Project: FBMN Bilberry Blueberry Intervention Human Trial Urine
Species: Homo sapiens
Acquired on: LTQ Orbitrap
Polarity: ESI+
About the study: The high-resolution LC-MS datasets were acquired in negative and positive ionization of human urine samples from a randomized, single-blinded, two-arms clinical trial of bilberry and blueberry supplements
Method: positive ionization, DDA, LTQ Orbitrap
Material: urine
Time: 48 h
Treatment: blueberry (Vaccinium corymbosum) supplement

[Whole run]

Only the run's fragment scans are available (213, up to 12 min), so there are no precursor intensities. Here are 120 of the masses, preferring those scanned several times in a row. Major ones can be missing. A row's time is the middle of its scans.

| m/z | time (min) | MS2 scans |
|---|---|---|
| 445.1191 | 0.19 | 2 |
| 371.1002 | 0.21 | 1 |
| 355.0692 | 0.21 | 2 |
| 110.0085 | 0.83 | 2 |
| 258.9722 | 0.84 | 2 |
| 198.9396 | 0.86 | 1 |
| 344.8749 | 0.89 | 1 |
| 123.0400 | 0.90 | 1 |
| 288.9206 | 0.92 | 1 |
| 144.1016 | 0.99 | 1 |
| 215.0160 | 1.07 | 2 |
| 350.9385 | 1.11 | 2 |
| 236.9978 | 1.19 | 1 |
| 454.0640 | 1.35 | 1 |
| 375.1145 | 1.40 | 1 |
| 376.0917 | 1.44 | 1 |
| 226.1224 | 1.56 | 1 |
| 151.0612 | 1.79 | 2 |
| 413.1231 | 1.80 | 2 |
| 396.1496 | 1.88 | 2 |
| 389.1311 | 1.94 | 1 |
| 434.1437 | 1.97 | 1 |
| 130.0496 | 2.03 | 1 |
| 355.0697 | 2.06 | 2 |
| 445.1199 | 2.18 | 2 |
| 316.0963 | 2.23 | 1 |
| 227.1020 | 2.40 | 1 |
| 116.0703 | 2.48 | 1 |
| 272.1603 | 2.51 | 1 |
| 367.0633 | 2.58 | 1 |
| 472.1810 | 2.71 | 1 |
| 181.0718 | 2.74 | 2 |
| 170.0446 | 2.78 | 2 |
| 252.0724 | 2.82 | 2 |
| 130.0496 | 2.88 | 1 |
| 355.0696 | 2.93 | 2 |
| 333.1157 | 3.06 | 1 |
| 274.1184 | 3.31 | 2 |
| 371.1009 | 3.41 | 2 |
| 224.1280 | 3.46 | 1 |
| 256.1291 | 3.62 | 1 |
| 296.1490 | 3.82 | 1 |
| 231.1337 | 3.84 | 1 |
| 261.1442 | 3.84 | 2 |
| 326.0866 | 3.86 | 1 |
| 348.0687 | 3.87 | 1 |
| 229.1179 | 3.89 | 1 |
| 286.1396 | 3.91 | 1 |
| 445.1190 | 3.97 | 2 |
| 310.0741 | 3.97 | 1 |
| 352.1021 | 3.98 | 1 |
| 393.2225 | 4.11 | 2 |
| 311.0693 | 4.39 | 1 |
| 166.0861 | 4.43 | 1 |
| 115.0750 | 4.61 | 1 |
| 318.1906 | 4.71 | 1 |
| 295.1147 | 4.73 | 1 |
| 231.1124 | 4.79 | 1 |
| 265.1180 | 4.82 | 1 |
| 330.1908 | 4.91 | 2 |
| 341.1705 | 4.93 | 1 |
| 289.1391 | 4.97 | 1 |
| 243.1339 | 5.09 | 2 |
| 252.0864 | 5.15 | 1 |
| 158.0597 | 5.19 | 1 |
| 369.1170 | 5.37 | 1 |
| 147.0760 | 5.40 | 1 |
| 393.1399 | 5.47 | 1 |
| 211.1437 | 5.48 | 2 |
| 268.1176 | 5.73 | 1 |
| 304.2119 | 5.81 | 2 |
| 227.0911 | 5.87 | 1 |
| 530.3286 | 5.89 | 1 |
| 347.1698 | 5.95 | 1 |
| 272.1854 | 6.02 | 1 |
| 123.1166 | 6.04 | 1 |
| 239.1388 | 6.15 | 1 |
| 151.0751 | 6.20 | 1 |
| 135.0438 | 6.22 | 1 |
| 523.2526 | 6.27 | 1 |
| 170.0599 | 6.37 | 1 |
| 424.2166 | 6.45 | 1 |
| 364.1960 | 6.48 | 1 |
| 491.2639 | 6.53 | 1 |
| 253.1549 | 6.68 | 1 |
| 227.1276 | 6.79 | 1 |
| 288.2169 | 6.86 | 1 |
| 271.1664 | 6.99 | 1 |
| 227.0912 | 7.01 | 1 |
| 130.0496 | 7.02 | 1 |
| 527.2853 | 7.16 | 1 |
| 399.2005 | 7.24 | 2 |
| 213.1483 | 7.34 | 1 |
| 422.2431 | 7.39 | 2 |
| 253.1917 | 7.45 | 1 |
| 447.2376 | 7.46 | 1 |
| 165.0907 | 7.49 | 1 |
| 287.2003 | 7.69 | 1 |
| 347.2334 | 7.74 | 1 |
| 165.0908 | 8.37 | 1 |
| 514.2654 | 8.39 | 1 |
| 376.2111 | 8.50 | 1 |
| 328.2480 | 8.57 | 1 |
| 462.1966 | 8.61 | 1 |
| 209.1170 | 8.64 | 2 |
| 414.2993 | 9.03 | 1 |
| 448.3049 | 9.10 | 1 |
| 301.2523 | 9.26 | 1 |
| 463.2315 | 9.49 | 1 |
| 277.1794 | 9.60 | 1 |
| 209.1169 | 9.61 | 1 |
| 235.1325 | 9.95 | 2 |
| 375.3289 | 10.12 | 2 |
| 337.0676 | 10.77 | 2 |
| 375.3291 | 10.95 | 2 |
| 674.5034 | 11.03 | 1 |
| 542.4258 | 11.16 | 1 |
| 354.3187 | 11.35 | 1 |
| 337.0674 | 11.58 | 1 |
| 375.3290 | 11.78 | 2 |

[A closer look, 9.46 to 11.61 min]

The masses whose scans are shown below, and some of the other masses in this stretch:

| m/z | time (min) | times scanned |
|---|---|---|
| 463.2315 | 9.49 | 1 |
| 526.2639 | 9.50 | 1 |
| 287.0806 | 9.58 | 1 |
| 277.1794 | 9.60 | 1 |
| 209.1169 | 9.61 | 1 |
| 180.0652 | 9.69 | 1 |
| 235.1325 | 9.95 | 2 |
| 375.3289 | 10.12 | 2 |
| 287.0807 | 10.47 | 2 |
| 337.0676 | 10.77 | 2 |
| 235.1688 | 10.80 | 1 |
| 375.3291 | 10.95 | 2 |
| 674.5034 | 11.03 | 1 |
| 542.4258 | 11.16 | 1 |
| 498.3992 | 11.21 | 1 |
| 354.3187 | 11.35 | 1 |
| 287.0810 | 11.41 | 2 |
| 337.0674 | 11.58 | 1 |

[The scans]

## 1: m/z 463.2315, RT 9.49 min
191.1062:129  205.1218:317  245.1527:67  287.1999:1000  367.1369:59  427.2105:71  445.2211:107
Ion formula C25H35O8+; adduct and structure open.
Assigned peaks:
  191.1062 = C12H15O2+
  205.1218 = C13H17O2+
  245.1527 = C16H21O2+
  287.1999 = C19H27O2+
  367.1369 = C18H23O8+
  427.2105 = C25H31O6+
  445.2211 = C25H33O7+

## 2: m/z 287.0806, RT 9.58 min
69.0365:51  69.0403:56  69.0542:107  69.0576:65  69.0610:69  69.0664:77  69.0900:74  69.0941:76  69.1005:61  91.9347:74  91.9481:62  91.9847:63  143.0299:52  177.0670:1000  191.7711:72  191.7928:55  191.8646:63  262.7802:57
Ion C9H21O6P2+, likely [M+H]+ of C9H20O6P2; structure open. This scan alone may not settle the call.
Assigned peaks:
  177.0670 = C7H14O3P+
Ranked candidates for C9H20O6P2 [M+H]+:
  0.24 CCC1(COP(C)(=O)OC)COP(C)(=O)OC1
  0.76 not listed

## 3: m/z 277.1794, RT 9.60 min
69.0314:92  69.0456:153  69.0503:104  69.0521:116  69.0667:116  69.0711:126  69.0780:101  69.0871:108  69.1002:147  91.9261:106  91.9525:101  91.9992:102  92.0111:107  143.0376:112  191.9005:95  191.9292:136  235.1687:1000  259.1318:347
Tentative composition C17H25O3+. Some main peaks are unassigned, so the spectrum may be mixed.

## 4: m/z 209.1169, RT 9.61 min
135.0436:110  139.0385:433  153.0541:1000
Ion formula C12H17O3+; adduct and structure open. This scan alone may not settle the call.
Assigned peaks:
  135.0436 = C8H7O2+
  139.0385 = C7H7O3+
  153.0541 = C8H9O3+
Ranked candidates for C12H16O3 [M+H]+:
  0.19 Primin, CCCCCC1=CC(=O)C=C(OC)C1=O
  0.81 not listed

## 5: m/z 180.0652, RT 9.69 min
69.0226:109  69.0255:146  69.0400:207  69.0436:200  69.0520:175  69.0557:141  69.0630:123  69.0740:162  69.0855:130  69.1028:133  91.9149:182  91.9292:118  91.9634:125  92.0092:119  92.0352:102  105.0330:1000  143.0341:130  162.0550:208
Tentatively Hippuric acid, O=C(O)CNC(=O)c1ccccc1 or a related isomer (C9H9NO3, [M+H]+). Some main peaks are unassigned, so the spectrum may be mixed.

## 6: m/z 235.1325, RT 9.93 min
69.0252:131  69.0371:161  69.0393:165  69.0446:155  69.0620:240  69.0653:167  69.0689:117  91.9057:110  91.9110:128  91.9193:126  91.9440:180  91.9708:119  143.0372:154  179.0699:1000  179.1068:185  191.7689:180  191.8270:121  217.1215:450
Ion C14H19O3+, likely [M+H]+ of C14H18O3; structure open. Some main peaks are unassigned, so the spectrum may be mixed.

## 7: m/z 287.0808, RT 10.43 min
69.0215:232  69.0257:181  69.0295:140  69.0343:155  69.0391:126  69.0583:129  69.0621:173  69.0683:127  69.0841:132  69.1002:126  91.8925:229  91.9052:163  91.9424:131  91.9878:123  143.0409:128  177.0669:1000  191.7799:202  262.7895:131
Tentative composition C9H21O6P2+. This scan alone may not settle the call. Some main peaks are unassigned, so the spectrum may be mixed.

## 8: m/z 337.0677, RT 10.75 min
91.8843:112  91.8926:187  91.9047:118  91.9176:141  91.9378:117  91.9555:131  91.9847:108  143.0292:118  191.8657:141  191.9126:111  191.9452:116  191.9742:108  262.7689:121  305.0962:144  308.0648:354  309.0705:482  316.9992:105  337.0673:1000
Tentative composition C17H14NaO6+. This scan alone may not settle the call.

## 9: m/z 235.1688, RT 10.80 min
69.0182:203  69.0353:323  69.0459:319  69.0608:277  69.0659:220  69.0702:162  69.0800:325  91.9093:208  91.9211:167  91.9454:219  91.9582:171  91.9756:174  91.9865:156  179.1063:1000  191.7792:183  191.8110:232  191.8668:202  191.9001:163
Ion formula C15H23O2+; adduct and structure open. Some main peaks are unassigned, so the spectrum may be mixed.

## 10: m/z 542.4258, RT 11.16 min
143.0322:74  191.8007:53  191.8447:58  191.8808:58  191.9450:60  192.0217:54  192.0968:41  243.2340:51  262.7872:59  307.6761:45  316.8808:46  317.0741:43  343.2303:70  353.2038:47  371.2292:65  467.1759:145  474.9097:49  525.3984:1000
Neutral losses: NH3 to 525.3984. No formula scored well. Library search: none.

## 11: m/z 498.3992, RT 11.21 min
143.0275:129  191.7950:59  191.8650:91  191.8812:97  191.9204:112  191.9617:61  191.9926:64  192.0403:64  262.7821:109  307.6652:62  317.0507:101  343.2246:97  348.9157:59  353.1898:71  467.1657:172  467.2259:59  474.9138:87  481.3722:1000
Neutral losses: NH3 to 481.3722. No formula scored well. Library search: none.

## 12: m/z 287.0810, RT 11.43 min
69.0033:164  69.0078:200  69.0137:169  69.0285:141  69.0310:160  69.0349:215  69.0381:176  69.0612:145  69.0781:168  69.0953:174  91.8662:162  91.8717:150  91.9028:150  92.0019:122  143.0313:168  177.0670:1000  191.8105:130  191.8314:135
Tentative composition C9H21O6P2+. This scan alone may not settle the call. Some main peaks are unassigned, so the spectrum may be mixed.

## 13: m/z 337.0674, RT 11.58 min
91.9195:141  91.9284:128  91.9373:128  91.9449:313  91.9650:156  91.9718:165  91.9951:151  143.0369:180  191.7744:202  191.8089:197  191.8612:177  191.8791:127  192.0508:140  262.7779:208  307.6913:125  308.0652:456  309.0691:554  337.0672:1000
Tentative composition C23H13OS+. This scan alone may not settle the call. Some main peaks are unassigned, so the spectrum may be mixed.

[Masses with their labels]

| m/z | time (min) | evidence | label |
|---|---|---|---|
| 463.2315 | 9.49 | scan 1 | C25H35O8+ |
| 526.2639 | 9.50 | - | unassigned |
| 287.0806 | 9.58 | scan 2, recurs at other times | probably C9H20O6P2 [M+H]+ (perhaps background, or a peak's tail) |
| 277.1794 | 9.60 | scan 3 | tentatively C17H25O3+ (the spectrum may be mixed) |
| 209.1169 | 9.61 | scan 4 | probably C12H17O3+ |
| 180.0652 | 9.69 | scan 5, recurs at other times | tentatively Hippuric acid or an isomer, C9H9NO3 [M+H]+ (the spectrum may be mixed) (perhaps background, or a peak's tail) |
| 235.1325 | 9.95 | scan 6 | probably C14H18O3 [M+H]+ (the spectrum may be mixed) |
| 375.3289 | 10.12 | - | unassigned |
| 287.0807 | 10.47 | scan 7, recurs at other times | tentatively C9H21O6P2+ (the spectrum may be mixed) (perhaps background, or a peak's tail) |
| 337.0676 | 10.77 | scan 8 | tentatively C17H14NaO6+ |
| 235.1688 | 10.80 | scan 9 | probably C15H23O2+ (the spectrum may be mixed) |
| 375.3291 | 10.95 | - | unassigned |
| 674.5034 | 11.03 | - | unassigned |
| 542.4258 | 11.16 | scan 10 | unassigned |
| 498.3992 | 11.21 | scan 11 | unassigned |
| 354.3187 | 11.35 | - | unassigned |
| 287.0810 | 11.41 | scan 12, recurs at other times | tentatively C9H21O6P2+ (the spectrum may be mixed) (perhaps background, or a peak's tail) |
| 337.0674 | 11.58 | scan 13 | tentatively C23H13OS+ (the spectrum may be mixed) |